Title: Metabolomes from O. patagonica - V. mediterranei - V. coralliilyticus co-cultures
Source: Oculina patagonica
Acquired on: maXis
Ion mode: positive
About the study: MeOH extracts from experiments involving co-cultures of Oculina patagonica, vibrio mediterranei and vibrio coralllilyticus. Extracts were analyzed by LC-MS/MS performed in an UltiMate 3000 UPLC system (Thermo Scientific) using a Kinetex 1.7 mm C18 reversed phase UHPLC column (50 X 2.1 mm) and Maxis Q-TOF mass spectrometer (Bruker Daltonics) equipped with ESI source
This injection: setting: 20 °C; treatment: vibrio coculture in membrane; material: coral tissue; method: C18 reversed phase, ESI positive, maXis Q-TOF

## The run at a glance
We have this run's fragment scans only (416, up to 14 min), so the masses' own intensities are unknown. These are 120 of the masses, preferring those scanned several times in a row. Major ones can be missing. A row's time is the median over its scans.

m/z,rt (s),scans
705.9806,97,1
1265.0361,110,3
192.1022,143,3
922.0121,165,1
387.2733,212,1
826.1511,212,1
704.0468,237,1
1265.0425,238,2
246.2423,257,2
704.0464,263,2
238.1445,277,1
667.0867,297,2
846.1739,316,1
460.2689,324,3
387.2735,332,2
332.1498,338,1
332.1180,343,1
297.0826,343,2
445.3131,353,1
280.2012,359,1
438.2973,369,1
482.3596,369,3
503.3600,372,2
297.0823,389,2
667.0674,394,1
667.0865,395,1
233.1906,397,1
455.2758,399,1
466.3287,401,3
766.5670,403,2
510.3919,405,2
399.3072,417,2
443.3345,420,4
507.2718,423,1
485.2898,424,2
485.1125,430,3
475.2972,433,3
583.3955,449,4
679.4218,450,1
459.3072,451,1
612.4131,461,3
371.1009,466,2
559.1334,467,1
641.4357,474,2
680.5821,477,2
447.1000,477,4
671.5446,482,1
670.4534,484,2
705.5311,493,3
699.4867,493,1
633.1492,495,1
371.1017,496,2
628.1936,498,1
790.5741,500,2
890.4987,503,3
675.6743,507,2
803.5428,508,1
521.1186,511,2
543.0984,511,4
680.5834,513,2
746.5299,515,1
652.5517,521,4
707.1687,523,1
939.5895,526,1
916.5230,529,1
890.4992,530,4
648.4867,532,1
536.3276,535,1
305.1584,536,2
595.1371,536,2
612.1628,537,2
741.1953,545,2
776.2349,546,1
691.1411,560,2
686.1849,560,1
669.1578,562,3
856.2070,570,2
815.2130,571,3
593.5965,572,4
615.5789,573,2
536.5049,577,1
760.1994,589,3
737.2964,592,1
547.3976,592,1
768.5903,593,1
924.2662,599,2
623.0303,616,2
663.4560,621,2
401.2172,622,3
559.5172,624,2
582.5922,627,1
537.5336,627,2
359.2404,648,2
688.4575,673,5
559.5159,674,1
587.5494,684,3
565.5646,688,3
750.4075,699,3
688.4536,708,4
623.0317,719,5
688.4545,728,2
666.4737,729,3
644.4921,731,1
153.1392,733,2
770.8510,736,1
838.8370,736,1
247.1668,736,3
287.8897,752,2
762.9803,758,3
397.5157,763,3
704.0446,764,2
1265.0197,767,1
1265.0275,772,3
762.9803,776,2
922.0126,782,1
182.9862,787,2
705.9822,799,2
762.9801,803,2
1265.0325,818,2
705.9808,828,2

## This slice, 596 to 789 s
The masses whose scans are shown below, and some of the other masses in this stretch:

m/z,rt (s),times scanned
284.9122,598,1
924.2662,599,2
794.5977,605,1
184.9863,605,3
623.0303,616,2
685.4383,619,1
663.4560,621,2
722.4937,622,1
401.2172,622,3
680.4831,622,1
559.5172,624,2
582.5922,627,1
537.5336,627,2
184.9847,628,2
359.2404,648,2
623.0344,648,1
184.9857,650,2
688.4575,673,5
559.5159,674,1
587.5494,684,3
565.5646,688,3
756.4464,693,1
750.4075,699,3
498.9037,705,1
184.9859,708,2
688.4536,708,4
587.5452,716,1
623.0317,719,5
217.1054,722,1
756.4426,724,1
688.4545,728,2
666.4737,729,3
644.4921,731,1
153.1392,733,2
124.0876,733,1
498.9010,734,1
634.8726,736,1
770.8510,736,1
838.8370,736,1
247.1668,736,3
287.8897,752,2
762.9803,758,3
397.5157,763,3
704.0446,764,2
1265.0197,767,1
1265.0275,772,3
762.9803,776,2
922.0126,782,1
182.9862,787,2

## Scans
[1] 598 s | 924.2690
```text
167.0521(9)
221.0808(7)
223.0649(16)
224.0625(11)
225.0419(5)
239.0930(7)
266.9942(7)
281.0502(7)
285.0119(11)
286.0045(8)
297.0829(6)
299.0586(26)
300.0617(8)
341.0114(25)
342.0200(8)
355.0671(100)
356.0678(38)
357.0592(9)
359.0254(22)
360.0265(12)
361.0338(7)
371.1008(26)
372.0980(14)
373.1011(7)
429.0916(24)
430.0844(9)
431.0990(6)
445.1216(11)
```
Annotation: Likely siloxane background ion. Confidence 0.95.

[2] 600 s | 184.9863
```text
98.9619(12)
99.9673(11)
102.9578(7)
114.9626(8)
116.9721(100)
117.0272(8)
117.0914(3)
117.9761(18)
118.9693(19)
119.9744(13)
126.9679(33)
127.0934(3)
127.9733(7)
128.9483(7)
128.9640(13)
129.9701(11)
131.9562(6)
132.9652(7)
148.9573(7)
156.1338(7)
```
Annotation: Likely inorganic or metal-containing ion. Confidence 0.80.

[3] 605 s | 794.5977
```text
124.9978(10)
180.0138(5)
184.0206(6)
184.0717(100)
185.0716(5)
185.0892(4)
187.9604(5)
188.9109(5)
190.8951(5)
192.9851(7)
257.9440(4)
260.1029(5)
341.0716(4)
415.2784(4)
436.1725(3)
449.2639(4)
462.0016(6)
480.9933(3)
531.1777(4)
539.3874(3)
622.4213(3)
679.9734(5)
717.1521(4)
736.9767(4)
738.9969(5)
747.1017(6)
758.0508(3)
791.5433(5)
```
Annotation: Tentative composition C46H85NO7P+. This scan alone may not settle the call. Confidence 0.71.

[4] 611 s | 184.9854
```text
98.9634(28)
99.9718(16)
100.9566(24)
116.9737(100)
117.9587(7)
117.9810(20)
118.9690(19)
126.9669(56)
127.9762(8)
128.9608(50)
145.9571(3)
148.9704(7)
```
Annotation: Likely inorganic or metal-containing ion. Confidence 0.80.

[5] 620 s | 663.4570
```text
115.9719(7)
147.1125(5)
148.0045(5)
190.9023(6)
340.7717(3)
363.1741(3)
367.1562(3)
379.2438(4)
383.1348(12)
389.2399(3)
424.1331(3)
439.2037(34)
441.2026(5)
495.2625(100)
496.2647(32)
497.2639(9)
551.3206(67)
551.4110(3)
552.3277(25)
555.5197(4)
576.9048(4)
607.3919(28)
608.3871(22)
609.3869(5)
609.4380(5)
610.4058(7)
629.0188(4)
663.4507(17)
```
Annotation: Tentatively Tris(2,4-di-tert-butylphenyl)phosphate, CC(C)(C)c1ccc(OP(=O)(Oc2ccc(C(C)(C)C)cc2C(C)(C)C)Oc2ccc(C(C)(C)C)cc2C(C)(C)C)c(C(C)(C)C)c1 or a related isomer (C42H63O4P, [M+H]+). This scan alone may not settle the call. Confidence 0.54.
Peaks:
- 439.2037 C26H32O4P+
- 495.2625 C30H40O4P+ (C12H24 lost)
- 607.3919 C38H56O4P+ (C4H8 lost)
- 663.4507 precursor
Possible structures for C42H63O4P [M+H]+ (probability):
- Tris(2,4-di-tert-butylphenyl)phosphate, CC(C)(C)c1ccc(OP(=O)(Oc2ccc(C(C)(C)C)cc2C(C)(C)C)Oc2ccc(C(C)(C)C)cc2C(C)(C)C)c(C(C)(C)C)c1: 47%
- tris(2,6-ditert-butylphenyl) phosphate, CC(C)(C)c1cccc(C(C)(C)C)c1OP(=O)(Oc1c(C(C)(C)C)cccc1C(C)(C)C)Oc1c(C(C)(C)C)cccc1C(C)(C)C: 4%
- tris(2,5-ditert-butylphenyl) phosphate, CC(C)(C)c1ccc(C(C)(C)C)c(OP(=O)(Oc2cc(C(C)(C)C)ccc2C(C)(C)C)Oc2cc(C(C)(C)C)ccc2C(C)(C)C)c1: 3%
- something else: 46%

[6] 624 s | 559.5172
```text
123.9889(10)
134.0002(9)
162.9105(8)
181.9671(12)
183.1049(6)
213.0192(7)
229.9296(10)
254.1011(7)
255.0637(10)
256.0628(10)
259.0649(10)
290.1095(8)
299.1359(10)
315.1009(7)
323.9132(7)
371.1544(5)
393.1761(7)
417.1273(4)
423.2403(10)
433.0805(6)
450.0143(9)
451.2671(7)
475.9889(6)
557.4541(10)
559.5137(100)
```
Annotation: Tentative composition C34H68N2NaO2+. This ion alone may not settle the call.

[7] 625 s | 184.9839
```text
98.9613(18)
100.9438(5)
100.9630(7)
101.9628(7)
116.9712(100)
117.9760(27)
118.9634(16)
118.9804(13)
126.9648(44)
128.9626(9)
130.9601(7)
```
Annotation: Likely inorganic or metal-containing ion. Confidence 0.80.

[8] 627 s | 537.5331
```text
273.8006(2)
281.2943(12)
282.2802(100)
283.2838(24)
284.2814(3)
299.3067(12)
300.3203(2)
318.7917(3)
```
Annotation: Tentatively N-[2-(hexadecanoylamino)ethyl]hexadecanamide, CCCCCCCCCCCCCCCC(=O)NCCNC(=O)CCCCCCCCCCCCCCC or a related isomer (C34H68N2O2, [M+H]+). Confidence 0.59. Likely class: Fatty Acyls. This scan alone may not settle the call.
Peaks:
- 281.2943 C18H37N2+
- 282.2802 C18H36NO+
- 299.3067 C18H39N2O+

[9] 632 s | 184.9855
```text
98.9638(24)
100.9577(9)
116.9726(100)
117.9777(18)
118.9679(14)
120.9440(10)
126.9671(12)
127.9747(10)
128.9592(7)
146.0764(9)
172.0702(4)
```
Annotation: Likely inorganic or metal-containing ion. Confidence 0.80.

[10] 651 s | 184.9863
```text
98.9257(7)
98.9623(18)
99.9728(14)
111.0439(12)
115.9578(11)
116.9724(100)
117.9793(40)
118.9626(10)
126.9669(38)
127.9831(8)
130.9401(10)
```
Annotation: Likely inorganic or metal-containing ion. Confidence 0.80.

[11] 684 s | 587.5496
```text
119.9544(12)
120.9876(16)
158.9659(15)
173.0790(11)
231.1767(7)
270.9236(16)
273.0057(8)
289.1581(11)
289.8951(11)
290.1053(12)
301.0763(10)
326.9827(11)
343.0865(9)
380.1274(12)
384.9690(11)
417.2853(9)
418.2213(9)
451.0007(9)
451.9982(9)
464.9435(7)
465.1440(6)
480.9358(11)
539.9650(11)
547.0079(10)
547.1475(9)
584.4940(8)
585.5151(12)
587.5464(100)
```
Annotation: Tentative composition C36H72N2NaO2+. This ion alone may not settle the call. Some main peaks are unassigned, so the spectrum may be mixed.

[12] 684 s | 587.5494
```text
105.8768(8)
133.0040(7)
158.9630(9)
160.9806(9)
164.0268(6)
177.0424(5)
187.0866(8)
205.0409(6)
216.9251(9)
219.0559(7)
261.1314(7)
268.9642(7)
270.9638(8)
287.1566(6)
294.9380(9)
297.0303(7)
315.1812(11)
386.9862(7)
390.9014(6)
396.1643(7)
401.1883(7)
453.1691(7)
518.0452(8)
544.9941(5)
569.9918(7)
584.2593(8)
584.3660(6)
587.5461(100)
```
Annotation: Tentative composition C36H72N2NaO2+. This ion alone may not settle the call.

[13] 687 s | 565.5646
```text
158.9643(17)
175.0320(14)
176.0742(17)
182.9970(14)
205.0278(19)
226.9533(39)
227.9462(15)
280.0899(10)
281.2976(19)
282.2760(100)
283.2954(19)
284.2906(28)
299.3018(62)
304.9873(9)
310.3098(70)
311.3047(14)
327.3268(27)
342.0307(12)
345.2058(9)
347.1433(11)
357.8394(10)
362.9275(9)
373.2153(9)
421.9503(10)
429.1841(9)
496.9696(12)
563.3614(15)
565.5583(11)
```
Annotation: Tentative composition C36H73N2O2+. Some main peaks are unassigned, so the spectrum may be mixed.

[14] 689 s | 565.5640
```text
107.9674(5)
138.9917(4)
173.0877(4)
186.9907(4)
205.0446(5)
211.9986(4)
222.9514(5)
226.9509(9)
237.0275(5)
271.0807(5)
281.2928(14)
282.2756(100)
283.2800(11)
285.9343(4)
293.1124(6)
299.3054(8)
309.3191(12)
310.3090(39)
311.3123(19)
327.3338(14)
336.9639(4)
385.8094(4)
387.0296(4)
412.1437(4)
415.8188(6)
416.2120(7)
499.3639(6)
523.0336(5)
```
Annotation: Composition C36H73N2O2+; not identified further. This scan alone may not settle the call. Some main peaks are unassigned, so the spectrum may be mixed.

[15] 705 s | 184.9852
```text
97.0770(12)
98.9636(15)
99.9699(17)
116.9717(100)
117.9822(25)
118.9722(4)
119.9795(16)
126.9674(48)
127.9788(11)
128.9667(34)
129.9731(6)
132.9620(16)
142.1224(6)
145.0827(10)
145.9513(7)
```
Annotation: Likely inorganic or metal-containing ion. Confidence 0.80.

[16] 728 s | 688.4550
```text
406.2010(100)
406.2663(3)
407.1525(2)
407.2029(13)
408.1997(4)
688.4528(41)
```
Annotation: Tentative composition C41H63NNaO6+. Confidence 0.58.

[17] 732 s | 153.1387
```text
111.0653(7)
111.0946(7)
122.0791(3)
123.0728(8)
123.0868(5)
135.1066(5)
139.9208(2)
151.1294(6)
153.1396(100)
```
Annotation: Composition C9H17N2+; not identified further. This scan alone may not settle the call.

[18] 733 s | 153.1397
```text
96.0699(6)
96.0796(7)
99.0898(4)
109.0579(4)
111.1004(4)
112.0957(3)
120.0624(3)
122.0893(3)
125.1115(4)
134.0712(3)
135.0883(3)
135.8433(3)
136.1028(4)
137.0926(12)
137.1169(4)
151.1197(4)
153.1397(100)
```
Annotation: Tentative composition C9H17N2+. This scan alone may not settle the call.

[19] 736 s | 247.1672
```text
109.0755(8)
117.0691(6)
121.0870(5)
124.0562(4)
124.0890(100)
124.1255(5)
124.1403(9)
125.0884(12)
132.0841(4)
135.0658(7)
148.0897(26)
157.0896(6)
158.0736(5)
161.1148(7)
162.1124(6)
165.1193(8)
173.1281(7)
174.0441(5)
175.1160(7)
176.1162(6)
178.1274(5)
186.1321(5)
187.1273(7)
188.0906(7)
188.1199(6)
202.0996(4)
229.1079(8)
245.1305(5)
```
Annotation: Composition C12H19N6+; not identified further. This scan alone may not settle the call. Some main peaks are unassigned, so the spectrum may be mixed.

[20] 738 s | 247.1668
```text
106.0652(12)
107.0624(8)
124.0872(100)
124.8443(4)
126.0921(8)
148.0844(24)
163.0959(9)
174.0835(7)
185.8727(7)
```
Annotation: Composition C12H19N6+; not identified further. This scan alone may not settle the call. Confidence 0.92.
Peaks:
- 106.0652 C7H8N+ (C5H11N5 lost)
- 124.0872 C6H10N3+ (C6H9N3 lost)

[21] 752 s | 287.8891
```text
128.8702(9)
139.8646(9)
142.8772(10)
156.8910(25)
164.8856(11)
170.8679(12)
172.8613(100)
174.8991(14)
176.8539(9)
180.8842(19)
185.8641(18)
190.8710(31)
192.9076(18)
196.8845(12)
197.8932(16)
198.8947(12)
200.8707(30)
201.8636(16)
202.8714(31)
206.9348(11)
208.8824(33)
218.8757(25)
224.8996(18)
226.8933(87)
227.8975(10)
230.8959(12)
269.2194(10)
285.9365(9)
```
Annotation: Tentative composition C4H5Cl2KNO5S+. This scan alone may not settle the call.

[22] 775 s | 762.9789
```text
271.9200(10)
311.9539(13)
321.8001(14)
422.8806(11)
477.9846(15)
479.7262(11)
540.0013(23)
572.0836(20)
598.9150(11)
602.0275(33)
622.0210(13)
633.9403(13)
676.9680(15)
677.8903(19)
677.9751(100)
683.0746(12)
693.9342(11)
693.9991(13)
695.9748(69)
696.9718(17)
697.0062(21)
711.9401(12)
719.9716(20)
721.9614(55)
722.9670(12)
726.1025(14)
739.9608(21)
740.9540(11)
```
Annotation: Mass differences fit HNCO to 719.9716, C5H7NO3 to 633.9403.

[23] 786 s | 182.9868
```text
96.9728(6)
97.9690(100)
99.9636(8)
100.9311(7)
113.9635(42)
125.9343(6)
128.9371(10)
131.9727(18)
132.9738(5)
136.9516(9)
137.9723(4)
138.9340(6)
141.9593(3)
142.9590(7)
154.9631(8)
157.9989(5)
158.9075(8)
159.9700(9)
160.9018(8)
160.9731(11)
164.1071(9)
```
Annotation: Likely inorganic or metal-containing ion. Confidence 0.80.

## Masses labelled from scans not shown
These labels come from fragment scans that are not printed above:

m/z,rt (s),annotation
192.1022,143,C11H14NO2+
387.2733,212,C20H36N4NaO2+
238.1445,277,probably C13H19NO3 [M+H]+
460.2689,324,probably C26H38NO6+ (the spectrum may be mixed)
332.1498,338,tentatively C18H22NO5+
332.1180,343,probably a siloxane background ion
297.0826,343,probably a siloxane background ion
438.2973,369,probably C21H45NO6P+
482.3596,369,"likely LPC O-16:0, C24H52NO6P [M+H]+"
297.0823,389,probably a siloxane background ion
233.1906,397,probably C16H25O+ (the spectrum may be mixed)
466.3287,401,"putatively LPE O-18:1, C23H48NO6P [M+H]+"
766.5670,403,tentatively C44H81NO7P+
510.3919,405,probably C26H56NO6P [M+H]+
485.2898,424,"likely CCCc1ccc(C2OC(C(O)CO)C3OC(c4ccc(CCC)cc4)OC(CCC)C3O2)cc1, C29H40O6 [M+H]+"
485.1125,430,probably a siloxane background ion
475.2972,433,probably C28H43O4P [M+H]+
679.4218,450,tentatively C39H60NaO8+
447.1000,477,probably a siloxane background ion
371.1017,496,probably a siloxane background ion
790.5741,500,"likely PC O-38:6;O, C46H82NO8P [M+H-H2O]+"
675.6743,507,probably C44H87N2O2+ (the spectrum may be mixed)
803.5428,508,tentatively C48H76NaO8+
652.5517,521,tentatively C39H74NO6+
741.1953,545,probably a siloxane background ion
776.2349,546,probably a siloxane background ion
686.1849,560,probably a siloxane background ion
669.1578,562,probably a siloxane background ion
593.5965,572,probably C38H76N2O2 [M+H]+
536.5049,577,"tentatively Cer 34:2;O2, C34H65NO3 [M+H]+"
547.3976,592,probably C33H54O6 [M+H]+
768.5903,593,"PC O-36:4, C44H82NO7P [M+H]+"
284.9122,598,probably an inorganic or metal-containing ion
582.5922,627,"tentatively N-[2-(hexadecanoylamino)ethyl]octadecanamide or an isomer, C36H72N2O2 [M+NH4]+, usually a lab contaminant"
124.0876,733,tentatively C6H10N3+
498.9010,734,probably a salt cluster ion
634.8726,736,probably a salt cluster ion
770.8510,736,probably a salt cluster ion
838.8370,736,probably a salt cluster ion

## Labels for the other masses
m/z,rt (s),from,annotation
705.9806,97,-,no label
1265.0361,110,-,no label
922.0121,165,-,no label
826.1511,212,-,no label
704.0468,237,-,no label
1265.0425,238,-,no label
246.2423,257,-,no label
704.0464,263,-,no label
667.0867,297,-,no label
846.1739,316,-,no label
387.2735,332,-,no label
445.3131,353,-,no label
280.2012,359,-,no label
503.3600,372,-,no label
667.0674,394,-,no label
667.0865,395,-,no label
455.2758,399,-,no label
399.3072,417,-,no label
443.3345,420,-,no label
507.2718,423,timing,probably [M+Na]+ of the molecule that gives 485.2898 (C29H40O6)
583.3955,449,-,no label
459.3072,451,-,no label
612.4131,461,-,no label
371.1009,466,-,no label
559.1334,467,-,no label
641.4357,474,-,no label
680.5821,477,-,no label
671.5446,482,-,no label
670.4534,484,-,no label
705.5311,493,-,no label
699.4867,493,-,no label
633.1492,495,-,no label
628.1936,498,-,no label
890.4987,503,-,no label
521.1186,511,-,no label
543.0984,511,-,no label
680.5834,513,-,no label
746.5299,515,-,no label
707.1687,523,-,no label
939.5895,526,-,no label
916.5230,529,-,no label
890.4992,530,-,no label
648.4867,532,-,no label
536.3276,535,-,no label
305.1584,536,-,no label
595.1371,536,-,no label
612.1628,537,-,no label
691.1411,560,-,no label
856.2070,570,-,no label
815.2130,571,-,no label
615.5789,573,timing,probably [M+Na]+ of the molecule that gives 593.5965 (C38H76N2O2)
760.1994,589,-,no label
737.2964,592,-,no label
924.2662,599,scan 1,probably a siloxane background ion
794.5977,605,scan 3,tentatively C46H85NO7P+
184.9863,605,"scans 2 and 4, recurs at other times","probably an inorganic or metal-containing ion (perhaps background, or a peak's tail)"
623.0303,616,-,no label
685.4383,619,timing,"probably [M+Na]+ of the molecule that gives 663.4560 (tentatively Tris(2,4-di-tert-butylphenyl)phosphate or an isomer), usually a lab contaminant"
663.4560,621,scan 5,"tentatively Tris(2,4-di-tert-butylphenyl)phosphate or an isomer, C42H63O4P [M+H]+, usually a lab contaminant"
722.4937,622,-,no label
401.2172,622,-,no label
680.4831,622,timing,"probably [M+NH4]+ of the molecule that gives 663.4560 (tentatively Tris(2,4-di-tert-butylphenyl)phosphate or an isomer), usually a lab contaminant"
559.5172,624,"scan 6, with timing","probably [M+Na]+ of the molecule that gives 537.5336 (tentatively N-[2-(hexadecanoylamino)ethyl]hexadecanamide or an isomer), usually a lab contaminant"
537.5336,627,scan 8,"tentatively N-[2-(hexadecanoylamino)ethyl]hexadecanamide or an isomer, C34H68N2O2 [M+H]+, usually a lab contaminant"
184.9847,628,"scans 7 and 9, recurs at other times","probably an inorganic or metal-containing ion (perhaps background, or a peak's tail)"
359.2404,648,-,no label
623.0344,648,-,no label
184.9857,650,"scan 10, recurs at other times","probably an inorganic or metal-containing ion (perhaps background, or a peak's tail)"
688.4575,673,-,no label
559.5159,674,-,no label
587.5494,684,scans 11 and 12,tentatively C36H72N2NaO2+ (the spectrum may be mixed)
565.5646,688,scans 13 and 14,tentatively C36H73N2O2+ (the spectrum may be mixed)
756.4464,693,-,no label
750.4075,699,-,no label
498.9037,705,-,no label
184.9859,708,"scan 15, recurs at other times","probably an inorganic or metal-containing ion (perhaps background, or a peak's tail)"
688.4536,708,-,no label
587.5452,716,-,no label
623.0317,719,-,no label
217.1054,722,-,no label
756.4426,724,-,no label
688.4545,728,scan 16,tentatively C41H63NNaO6+
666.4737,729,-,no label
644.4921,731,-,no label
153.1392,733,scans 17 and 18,probably C9H17N2+
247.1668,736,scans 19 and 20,probably C12H19N6+ (the spectrum may be mixed)
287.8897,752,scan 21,tentatively C4H5Cl2KNO5S+
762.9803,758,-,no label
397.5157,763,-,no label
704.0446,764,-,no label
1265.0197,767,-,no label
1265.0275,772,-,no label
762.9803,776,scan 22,no label
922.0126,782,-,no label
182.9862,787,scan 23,probably an inorganic or metal-containing ion
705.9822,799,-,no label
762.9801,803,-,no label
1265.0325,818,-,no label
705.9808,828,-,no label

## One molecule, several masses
- At 424 s, 2 masses probably come from one molecule, likely CCCc1ccc(C2OC(C(O)CO)C3OC(c4ccc(CCC)cc4)OC(CCC)C3O2)cc1 (C29H40O6): 485.2898 [M+H]+ and 507.2718 [M+Na]+.
- At 572 s, 2 masses probably come from one molecule, C38H76N2O2: 593.5965 [M+H]+ and 615.5789 [M+Na]+.
- At 621 s, 3 masses probably come from one molecule, tentatively Tris(2,4-di-tert-butylphenyl)phosphate or an isomer (C42H63O4P), usually a lab contaminant: 663.4560 [M+H]+, 685.4383 [M+Na]+ and 680.4831 [M+NH4]+.
- At 627 s, 2 masses probably come from one molecule, tentatively N-[2-(hexadecanoylamino)ethyl]hexadecanamide or an isomer (C34H68N2O2), usually a lab contaminant: 537.5336 [M+H]+ and 559.5172 [M+Na]+.